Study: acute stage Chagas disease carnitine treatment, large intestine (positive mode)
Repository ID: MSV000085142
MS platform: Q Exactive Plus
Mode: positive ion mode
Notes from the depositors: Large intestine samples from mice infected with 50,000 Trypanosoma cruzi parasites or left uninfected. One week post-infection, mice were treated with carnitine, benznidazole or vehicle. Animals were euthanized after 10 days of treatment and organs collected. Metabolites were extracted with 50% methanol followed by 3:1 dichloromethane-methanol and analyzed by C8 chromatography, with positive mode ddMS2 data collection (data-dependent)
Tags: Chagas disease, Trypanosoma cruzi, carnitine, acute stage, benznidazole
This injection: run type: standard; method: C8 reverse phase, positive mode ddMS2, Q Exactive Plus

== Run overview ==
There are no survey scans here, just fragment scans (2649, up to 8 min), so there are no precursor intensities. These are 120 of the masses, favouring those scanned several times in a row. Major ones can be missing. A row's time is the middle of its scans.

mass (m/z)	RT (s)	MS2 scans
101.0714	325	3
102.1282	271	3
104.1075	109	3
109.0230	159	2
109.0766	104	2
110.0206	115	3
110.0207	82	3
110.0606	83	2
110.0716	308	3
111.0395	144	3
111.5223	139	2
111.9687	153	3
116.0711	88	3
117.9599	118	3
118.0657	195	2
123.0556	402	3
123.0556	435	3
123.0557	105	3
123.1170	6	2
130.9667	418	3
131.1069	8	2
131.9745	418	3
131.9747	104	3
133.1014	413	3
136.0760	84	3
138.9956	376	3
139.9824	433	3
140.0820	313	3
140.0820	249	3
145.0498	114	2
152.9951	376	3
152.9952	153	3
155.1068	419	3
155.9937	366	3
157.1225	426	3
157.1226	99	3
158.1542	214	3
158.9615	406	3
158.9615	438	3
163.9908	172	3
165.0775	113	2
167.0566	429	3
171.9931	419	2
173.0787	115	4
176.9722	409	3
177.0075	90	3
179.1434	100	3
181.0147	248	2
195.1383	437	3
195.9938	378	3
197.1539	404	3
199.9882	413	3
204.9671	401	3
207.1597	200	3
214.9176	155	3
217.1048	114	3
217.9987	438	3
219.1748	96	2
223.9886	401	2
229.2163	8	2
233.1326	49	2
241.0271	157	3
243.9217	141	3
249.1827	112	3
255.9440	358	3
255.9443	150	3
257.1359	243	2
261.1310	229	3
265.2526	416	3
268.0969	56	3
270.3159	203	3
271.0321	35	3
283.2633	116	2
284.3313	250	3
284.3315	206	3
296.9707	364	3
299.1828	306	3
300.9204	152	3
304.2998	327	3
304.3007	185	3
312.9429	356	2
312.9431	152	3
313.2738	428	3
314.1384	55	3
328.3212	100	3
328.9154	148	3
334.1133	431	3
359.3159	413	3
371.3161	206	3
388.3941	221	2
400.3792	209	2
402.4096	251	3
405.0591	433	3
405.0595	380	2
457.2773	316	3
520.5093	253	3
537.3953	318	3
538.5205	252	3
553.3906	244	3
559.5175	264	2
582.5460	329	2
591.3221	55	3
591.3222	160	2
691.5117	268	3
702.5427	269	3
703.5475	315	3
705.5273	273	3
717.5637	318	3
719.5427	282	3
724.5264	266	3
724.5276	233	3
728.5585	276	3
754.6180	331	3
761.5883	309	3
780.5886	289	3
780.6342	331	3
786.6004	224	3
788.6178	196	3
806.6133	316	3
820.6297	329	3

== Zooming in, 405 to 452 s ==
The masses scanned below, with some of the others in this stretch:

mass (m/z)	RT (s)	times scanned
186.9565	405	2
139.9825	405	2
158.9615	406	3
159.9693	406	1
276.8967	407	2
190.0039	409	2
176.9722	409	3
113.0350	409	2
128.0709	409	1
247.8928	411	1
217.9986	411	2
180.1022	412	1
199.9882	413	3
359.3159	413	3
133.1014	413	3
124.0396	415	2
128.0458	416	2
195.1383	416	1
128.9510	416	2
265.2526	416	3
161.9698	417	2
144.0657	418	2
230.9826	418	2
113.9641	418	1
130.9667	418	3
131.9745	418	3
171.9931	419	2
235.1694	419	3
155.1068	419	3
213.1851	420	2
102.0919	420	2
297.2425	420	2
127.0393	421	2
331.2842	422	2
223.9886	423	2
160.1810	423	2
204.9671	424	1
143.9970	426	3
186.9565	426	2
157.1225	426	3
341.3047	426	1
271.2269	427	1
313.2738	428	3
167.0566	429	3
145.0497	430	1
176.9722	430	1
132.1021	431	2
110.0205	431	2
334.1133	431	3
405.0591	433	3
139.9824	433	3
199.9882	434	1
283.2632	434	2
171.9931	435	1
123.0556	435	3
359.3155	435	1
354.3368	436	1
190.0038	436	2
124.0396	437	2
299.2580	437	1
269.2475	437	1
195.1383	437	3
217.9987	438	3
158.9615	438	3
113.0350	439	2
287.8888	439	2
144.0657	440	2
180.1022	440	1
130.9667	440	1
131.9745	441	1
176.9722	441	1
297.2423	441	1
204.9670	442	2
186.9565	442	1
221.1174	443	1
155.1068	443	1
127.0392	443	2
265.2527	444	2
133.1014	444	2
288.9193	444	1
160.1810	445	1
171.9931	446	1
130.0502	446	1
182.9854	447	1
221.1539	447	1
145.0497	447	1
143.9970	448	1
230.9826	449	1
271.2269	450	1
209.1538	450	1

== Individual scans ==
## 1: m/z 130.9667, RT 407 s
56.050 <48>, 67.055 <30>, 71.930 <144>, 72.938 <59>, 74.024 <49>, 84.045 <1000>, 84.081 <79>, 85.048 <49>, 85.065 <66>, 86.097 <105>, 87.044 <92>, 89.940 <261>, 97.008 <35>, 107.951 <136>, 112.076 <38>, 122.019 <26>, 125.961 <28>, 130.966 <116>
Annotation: Likely iron adduct ion: FeC2H5NO2+. A better scan would help confirm this. (p = 0.95)

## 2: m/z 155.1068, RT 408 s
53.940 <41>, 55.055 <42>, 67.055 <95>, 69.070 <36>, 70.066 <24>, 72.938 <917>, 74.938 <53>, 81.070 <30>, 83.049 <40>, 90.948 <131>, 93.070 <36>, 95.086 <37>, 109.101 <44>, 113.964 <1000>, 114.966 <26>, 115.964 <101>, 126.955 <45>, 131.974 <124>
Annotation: Ion C9H15O2+, likely [M+H]+ of C9H14O2; structure open. Some main peaks are unassigned, so the spectrum may be mixed.

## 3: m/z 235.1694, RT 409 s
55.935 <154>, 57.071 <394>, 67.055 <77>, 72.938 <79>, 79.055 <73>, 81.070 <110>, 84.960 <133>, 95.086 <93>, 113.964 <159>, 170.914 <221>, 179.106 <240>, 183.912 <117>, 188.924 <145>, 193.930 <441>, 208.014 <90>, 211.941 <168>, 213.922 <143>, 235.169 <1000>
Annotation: Ion C15H23O2+, likely [M+H]+ of C15H22O2; structure open.

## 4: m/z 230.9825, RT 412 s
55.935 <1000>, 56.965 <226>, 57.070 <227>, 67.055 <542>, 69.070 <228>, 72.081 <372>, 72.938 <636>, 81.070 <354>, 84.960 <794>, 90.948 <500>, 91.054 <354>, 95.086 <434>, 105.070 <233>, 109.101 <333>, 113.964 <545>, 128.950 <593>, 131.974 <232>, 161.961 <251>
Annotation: Likely iron adduct ion: FeC6H9NO5+. A better scan would help confirm this. (p = 0.88)

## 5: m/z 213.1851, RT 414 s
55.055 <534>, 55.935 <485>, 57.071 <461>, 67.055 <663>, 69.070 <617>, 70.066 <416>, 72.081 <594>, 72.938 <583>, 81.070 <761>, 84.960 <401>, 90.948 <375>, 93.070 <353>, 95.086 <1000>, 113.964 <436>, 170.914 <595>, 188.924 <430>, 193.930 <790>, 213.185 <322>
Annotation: By mass alone: 95.086 C7H11+, 81.070 C6H9+, 69.070 C5H9+, 67.055 C5H7+, 57.071 C4H9+, 55.055 C4H7+.

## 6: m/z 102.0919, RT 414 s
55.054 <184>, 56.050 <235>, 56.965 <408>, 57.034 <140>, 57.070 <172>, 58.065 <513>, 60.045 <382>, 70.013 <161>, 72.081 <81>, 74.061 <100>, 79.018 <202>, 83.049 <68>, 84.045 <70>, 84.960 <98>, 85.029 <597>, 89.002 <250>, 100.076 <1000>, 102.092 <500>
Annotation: Composition C5H12NO+; not identified further.

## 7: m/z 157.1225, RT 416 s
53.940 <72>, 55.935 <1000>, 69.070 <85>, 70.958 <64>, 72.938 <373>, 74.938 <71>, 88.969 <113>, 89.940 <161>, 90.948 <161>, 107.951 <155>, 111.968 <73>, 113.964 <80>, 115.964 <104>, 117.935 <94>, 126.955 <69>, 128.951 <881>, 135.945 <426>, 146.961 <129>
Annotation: Tentative composition C9H17O2+. The call may need more than this one scan. Some main peaks are unassigned, so the spectrum may be mixed.

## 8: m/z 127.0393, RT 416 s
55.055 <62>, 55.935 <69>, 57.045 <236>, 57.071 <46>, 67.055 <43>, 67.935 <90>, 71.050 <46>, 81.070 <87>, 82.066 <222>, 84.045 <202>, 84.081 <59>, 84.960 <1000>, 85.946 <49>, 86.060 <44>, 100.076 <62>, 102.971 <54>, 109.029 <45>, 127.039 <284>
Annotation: Tentative composition C6H7O3+. Another ion of the same compound would help confirm this. Some main peaks are unassigned, so the spectrum may be mixed.

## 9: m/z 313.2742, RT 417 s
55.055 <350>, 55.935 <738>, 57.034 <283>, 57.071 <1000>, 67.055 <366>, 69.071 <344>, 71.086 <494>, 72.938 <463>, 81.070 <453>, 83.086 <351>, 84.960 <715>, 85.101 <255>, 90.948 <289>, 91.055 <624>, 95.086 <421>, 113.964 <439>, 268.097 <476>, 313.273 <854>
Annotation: Tentatively the lipid MG 16:0 (C19H38O4, [M+H-H2O]+). (p = 0.52).
Assigned peaks: 55.055: C4H7+; 57.034: C3H5O+; 57.071: C4H9+; 67.055: C5H7+; 69.071: C5H9+; 71.086: C5H11+; 81.070: C6H9+; 83.086: C6H11+; 85.101: C6H13+; 91.055: C7H7+; 95.086: C7H11+; 313.273: precursor

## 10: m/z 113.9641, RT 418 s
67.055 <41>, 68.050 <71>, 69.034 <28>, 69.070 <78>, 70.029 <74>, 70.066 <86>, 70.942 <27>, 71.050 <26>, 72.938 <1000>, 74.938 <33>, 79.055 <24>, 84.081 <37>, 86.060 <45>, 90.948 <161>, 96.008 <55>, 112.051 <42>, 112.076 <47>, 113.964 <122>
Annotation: Likely iron adduct ion: FeC2H4NO+. A better scan would help confirm this. (p = 0.95)

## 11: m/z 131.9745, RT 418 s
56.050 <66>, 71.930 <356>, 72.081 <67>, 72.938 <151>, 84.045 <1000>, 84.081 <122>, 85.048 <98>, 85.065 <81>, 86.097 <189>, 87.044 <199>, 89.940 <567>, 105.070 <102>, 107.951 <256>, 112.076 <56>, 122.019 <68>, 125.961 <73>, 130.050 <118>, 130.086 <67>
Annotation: Not annotated.

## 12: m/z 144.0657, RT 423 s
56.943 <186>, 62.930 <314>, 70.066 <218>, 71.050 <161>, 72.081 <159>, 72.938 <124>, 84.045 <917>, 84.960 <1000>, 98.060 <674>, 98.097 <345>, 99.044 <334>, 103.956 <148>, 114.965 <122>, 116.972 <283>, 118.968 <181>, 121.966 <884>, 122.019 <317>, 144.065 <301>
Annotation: Ion C6H10NO3+, likely [M+H]+ of C6H9NO3; structure open. Some main peaks are unassigned, so the spectrum may be mixed.

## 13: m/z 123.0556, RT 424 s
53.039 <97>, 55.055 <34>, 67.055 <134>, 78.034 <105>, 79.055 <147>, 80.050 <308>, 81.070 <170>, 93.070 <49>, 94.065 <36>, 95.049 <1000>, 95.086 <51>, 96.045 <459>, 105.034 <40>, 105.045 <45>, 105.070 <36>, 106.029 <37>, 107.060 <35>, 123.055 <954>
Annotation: Composition C6H7N2O+; not identified further.

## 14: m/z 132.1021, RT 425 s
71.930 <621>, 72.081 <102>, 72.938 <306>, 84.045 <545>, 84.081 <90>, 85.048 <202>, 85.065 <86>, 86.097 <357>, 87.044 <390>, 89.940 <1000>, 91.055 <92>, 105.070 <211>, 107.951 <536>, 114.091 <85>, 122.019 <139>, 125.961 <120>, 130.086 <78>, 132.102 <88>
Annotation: Ion C6H14NO2+, likely [M+H]+ of C6H13NO2; structure open. Some main peaks are unassigned, so the spectrum may be mixed.

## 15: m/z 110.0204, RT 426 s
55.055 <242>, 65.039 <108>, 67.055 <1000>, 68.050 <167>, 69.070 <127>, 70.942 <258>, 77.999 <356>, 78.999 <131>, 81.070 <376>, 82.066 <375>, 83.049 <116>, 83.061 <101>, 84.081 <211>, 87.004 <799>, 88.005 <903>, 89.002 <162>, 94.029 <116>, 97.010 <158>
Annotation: By mass alone: 65.039 C5H5+.

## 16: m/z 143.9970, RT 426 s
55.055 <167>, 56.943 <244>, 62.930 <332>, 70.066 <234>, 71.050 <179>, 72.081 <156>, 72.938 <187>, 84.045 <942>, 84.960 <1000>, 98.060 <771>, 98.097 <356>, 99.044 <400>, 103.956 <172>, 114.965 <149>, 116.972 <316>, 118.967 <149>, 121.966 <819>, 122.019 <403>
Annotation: Likely inorganic or metal-containing ion. A better scan would help confirm this. (p = 0.78)

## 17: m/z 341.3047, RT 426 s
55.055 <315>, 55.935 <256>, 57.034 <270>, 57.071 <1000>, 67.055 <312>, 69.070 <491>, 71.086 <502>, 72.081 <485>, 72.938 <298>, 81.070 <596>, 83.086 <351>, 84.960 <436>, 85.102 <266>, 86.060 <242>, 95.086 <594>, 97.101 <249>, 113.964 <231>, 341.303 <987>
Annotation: By mass alone: 97.101 C7H13+, 95.086 C7H11+, 86.060 C4H8NO+, 85.102 C6H13+, 83.086 C6H11+, 81.070 C6H9+, 72.081 C4H10N+, 71.086 C5H11+, 69.070 C5H9+, 67.055 C5H7+, 57.071 C4H9+, 57.034 C3H5O+, 55.055 C4H7+.

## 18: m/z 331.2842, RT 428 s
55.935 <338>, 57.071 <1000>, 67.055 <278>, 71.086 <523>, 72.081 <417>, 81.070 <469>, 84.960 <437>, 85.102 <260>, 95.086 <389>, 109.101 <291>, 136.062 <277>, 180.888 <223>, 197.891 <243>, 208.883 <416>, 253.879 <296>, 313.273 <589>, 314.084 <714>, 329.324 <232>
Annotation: Tentatively the lipid MG 16:0 (C19H38O4, [M+H]+).

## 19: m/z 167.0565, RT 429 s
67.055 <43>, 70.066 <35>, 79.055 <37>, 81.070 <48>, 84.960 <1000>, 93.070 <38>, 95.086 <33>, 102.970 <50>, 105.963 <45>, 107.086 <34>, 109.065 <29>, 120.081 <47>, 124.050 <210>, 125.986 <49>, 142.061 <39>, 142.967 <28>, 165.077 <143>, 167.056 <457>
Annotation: Tentative composition C6H7N4O2+. The call may need more than this one scan. Some main peaks are unassigned, so the spectrum may be mixed.

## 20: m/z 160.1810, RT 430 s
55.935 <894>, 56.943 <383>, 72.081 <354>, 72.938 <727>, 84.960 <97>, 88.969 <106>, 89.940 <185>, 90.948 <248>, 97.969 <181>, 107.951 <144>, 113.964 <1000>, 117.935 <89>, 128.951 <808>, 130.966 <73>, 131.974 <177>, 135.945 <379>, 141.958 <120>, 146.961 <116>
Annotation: Tentative composition C8H22N3+. The call may need more than this one scan. Some main peaks are unassigned, so the spectrum may be mixed.

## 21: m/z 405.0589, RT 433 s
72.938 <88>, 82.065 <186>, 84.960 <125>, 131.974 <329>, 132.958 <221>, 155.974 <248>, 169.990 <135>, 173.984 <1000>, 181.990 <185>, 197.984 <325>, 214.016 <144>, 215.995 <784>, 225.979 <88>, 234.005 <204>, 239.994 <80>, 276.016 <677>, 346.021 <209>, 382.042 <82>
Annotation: Neutral losses: C5H7NO3 to 276.016. By mass alone: 82.065 C5H8N+.

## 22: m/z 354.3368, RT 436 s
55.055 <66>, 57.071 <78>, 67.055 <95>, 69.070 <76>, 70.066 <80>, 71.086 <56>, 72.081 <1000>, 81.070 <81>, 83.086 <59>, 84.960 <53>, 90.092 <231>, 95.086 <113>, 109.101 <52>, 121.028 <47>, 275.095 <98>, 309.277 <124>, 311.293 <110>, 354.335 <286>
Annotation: Ion C22H44NO2+, likely [M+H]+ of C22H43NO2; structure open. (p = 0.92).
Structure candidates for C22H43NO2 [M+H]+, most likely first: 15% 1-(dimethylamino)ethyl (Z)-octadec-9-enoate, CCCCCCCCC=CCCCCCCCC(=O)OC(C)N(C)C; 7% 2-(dimethylamino)ethyl (Z)-octadec-9-enoate, CCCCCCCCC=CCCCCCCCC(=O)OCCN(C)C; 78% something else
Assigned peaks: 55.055: C4H7+; 57.071: C4H9+; 67.055: C5H7+; 69.070: C5H9+; 70.066: C4H8N+; 71.086: C5H11+; 72.081: C4H10N+; 81.070: C6H9+; 83.086: C6H11+; 90.092: C4H12NO+; 95.086: C7H11+; 109.101: C8H13+; 354.335: precursor

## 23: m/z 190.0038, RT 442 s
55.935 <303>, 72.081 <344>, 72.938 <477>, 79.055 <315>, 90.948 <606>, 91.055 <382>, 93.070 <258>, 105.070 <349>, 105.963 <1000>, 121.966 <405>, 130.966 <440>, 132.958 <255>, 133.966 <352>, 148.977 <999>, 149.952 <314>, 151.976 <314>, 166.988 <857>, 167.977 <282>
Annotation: Likely inorganic or metal-containing ion. (p = 0.80)

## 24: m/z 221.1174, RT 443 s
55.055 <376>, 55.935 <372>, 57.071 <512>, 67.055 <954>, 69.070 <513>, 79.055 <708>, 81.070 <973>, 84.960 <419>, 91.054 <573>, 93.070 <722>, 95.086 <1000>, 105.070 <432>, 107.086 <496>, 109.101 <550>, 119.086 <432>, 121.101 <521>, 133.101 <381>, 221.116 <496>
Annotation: Composition C13H17O3+; not identified further. (p = 1.00).
Assigned peaks: 55.055: C4H7+ (C9H10O3 lost); 57.071: C4H9+ (C9H8O3 lost); 67.055: C5H7+ (C8H10O3 lost); 69.070: C5H9+ (C8H8O3 lost); 79.055: C6H7+ (C7H10O3 lost); 81.070: C6H9+ (C7H8O3 lost); 91.054: C7H7+ (C6H10O3 lost); 93.070: C7H9+ (C6H8O3 lost); 95.086: C7H11+ (C6H6O3 lost); 105.070: C8H9+ (C5H8O3 lost); 107.086: C8H11+ (C5H6O3 lost); 109.101: C8H13+ (C5H4O3 lost); 119.086: C9H11+ (C4H6O3 lost); 121.101: C9H13+ (C4H4O3 lost); 133.101: C10H13+ (C3H4O3 lost); 221.116: precursor

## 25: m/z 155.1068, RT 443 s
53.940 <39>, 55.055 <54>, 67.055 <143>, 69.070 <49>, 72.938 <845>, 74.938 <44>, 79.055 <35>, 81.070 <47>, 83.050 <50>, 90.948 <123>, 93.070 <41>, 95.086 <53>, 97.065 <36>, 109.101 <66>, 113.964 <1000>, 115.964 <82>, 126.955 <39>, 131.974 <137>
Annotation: Ion C9H15O2+, likely [M+H]+ of C9H14O2; structure open. Some main peaks are unassigned, so the spectrum may be mixed.

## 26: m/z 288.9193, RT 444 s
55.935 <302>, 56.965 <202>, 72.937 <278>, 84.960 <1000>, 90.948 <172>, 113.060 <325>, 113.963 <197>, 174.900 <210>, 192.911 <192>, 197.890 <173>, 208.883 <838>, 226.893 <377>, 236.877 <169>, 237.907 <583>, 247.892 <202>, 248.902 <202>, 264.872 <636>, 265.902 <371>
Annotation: Likely inorganic or metal-containing ion. (p = 0.80)

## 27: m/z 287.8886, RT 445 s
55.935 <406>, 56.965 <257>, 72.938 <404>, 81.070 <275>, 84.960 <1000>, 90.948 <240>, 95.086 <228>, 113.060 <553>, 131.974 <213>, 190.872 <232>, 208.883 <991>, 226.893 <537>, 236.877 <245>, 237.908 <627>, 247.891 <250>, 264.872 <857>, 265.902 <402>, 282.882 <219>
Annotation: Likely inorganic or metal-containing ion. (p = 0.65)

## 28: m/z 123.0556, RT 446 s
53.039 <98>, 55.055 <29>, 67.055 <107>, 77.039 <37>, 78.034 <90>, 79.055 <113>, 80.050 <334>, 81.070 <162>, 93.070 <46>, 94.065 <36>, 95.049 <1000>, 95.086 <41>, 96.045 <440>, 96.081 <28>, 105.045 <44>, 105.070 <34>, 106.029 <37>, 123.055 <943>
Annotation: Composition C6H7N2O+; not identified further.

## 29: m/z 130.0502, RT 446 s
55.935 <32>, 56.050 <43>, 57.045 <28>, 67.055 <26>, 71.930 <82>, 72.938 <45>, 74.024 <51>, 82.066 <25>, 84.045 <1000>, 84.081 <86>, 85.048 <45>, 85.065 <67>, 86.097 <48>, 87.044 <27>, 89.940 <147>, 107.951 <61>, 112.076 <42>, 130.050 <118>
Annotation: [M+H]+ of C5H7NO3; probably Pyroglutamic acid, O=C1CCC(C(=O)O)N1 or a near isomer. (p = 0.76).
Structure candidates for C5H7NO3 [M+H]+, most likely first: 43% Pyroglutamic acid, O=C1CCC(C(=O)O)N1; 3% 4-hydroxy-2,3-dihydro-1H-pyrrole-2-carboxylic acid, O=C(O)C1CC(O)=CN1; 54% something else
Assigned peaks: 56.050: C3H6N+ (C2H2O3 lost); 74.024: C2H4NO2+ (C3H4O lost); 84.045: C4H6NO+ (CH2O2 lost); 130.050: precursor

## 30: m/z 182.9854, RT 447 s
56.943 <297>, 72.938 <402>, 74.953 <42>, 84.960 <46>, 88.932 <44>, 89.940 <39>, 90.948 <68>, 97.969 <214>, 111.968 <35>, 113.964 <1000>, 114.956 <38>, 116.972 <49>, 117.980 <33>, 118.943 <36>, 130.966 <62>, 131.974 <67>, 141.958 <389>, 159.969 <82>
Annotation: Likely inorganic or metal-containing ion. (p = 0.80)

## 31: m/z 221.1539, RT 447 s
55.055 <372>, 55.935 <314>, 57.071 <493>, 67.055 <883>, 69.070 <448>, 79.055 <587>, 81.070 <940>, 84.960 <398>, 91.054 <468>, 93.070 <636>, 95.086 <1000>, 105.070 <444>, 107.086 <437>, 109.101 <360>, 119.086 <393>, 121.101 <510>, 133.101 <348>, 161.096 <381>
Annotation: Composition C14H21O2+; not identified further. (p = 0.98).
Assigned peaks: 55.055: C4H7+ (C10H14O2 lost); 57.071: C4H9+ (C10H12O2 lost); 67.055: C5H7+ (C9H14O2 lost); 69.070: C5H9+ (C9H12O2 lost); 79.055: C6H7+ (C8H14O2 lost); 81.070: C6H9+ (C8H12O2 lost); 91.054: C7H7+ (C7H14O2 lost); 93.070: C7H9+ (C7H12O2 lost); 95.086: C7H11+ (C7H10O2 lost); 105.070: C8H9+ (C6H12O2 lost); 107.086: C8H11+ (C6H10O2 lost); 109.101: C8H13+ (C6H8O2 lost); 119.086: C9H11+ (C5H10O2 lost); 121.101: C9H13+ (C5H8O2 lost); 133.101: C10H13+ (C4H8O2 lost); 161.096: C11H13O+ (C3H8O lost)

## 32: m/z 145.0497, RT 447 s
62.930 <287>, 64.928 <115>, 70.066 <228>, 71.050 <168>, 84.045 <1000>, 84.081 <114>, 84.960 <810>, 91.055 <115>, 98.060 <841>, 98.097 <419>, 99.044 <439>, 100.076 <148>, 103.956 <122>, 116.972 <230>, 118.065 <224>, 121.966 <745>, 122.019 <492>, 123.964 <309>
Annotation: Neutral losses: CH2O2 to 99.044, C2H2O3 to 71.050. By mass alone: 99.044 C5H7O2+, 91.055 C7H7+, 84.045 C4H6NO+, 71.050 C4H7O+. Possible markers: 84.045 (glutamate or glutamine fragment).

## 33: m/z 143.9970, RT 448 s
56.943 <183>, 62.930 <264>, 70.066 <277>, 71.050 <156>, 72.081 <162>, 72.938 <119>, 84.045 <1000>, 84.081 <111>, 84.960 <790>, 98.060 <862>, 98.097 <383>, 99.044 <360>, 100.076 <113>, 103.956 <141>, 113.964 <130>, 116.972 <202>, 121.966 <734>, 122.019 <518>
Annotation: Likely inorganic or metal-containing ion. A better scan would help confirm this. (p = 0.78)

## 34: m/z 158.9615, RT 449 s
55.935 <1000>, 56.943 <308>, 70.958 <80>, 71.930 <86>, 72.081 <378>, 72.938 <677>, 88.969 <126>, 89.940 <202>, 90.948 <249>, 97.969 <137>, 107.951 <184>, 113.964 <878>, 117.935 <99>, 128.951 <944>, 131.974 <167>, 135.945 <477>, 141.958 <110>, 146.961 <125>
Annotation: Likely salt cluster ion. (p = 0.80)

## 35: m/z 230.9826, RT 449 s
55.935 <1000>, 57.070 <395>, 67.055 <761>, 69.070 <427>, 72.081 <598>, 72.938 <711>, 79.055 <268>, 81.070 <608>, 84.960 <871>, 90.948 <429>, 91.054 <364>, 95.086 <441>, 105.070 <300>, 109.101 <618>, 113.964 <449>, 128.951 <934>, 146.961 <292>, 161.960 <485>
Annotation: Unassigned.

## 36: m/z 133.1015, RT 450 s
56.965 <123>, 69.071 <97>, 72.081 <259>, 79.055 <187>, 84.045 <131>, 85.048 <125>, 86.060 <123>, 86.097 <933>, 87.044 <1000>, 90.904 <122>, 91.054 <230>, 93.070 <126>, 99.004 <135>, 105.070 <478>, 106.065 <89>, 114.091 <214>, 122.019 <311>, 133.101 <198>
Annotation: Neutral losses: C2H4 to 105.070, C3H6 to 91.054. By mass alone: 105.070 C8H9+, 93.070 C7H9+, 91.054 C7H7+, 79.055 C6H7+. Possible markers: 91.054 (benzyl or tropylium).

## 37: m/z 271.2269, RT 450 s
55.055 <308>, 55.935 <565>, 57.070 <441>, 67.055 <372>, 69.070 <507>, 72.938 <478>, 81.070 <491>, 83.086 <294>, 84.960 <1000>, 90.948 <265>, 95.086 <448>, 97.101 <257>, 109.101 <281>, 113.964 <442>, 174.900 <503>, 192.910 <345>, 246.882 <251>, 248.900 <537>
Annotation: Ion C16H31O3+, likely [M+H]+ of C16H30O3; structure open. Some main peaks are unassigned, so the spectrum may be mixed.

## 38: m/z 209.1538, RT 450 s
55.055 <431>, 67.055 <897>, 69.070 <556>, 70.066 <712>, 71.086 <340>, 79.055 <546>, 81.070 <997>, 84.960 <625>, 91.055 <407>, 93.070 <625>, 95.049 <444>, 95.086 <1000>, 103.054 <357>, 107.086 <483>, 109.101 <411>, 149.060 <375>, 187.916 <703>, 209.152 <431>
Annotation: By mass alone: 109.101 C8H13+, 107.086 C8H11+, 95.086 C7H11+, 95.049 C6H7O+, 93.070 C7H9+, 91.055 C7H7+, 81.070 C6H9+, 79.055 C6H7+, 71.086 C5H11+, 69.070 C5H9+, 67.055 C5H7+, 55.055 C4H7+. Possible markers: 91.055 (benzyl or tropylium).

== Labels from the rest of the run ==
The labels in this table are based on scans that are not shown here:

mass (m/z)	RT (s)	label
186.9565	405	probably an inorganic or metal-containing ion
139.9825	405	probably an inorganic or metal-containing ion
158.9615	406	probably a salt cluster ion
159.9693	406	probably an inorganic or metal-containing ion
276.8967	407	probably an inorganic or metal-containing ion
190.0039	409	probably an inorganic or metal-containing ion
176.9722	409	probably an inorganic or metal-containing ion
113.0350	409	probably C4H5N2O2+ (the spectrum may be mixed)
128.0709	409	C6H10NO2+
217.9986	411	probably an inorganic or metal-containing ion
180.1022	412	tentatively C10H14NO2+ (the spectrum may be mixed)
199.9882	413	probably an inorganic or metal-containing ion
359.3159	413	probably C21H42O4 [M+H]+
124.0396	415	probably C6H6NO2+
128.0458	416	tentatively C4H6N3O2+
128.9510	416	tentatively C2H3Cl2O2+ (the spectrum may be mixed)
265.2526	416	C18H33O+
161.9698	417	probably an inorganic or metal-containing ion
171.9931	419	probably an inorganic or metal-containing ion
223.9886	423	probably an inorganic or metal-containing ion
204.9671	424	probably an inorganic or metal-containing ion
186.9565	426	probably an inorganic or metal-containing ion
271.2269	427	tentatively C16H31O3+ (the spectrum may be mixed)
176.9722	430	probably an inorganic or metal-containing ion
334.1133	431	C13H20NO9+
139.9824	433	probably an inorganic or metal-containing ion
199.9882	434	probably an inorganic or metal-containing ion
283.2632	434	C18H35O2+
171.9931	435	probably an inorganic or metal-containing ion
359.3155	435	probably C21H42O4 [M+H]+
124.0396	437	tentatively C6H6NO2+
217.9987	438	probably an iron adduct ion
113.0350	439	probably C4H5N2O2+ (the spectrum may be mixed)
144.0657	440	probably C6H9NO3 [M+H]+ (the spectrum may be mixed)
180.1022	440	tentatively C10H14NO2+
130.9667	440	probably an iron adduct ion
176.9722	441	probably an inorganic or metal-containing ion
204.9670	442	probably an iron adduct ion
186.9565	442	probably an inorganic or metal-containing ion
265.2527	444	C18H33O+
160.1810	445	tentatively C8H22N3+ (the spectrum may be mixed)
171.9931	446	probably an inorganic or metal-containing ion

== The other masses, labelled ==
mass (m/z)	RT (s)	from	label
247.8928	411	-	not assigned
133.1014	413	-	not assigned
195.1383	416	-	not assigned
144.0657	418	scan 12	probably C6H9NO3 [M+H]+ (the spectrum may be mixed)
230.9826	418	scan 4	probably an iron adduct ion
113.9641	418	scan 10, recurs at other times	probably an iron adduct ion (perhaps background, or a peak's tail)
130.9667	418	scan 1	probably an iron adduct ion
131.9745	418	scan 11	not assigned
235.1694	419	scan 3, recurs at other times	probably C15H22O2 [M+H]+ (perhaps background, or a peak's tail)
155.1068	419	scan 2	probably C9H14O2 [M+H]+ (the spectrum may be mixed)
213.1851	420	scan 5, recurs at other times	not assigned (perhaps background, or a peak's tail)
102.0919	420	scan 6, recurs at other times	probably C5H12NO+ (perhaps background, or a peak's tail)
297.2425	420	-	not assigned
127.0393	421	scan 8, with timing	probably [M+H-NH3]+ of the molecule that gives 144.0657 (C6H9NO3)
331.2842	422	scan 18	tentatively MG 16:0, C19H38O4 [M+H]+
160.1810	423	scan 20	tentatively C8H22N3+ (the spectrum may be mixed)
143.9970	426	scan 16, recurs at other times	probably an inorganic or metal-containing ion (perhaps background, or a peak's tail)
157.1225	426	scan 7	tentatively C9H17O2+ (the spectrum may be mixed)
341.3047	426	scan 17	not assigned
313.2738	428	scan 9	tentatively MG 16:0, C19H38O4 [M+H-H2O]+
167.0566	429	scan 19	tentatively C6H7N4O2+ (the spectrum may be mixed)
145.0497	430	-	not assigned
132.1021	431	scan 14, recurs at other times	probably C6H13NO2 [M+H]+ (the spectrum may be mixed) (perhaps background, or a peak's tail)
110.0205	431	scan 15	not assigned
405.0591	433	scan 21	not assigned
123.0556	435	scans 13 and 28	probably C6H7N2O+
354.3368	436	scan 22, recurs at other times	probably C22H43NO2 [M+H]+ (perhaps background, or a peak's tail)
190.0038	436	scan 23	probably an inorganic or metal-containing ion
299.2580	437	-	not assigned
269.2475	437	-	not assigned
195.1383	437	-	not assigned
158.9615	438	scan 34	probably a salt cluster ion
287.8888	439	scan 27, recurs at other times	probably an inorganic or metal-containing ion (perhaps background, or a peak's tail)
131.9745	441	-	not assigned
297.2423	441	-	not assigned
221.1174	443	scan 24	C13H17O3+
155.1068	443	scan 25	probably C9H14O2 [M+H]+ (the spectrum may be mixed)
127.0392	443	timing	probably [M+H-NH3]+ of the molecule that gives 144.0657 (C6H9NO3)
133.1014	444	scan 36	not assigned
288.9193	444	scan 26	probably an inorganic or metal-containing ion
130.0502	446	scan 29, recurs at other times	likely Pyroglutamic acid or an isomer, C5H7NO3 [M+H]+ (perhaps background, or a peak's tail)
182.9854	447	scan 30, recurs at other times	probably an inorganic or metal-containing ion (perhaps background, or a peak's tail)
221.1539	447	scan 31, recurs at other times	C14H21O2+ (perhaps background, or a peak's tail)
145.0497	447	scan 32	not assigned
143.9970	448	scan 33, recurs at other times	probably an inorganic or metal-containing ion (perhaps background, or a peak's tail)
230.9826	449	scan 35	not assigned
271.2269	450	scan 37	probably C16H30O3 [M+H]+ (the spectrum may be mixed)
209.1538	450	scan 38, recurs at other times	not assigned (perhaps background, or a peak's tail)

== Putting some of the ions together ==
- At 418 s, 2 masses probably come from one molecule, C6H9NO3: 144.0657 [M+H]+ and 127.0393 [M+H-NH3]+.
- At 440 s, 2 masses probably come from one molecule, C6H9NO3: 144.0657 [M+H]+ and 127.0392 [M+H-NH3]+.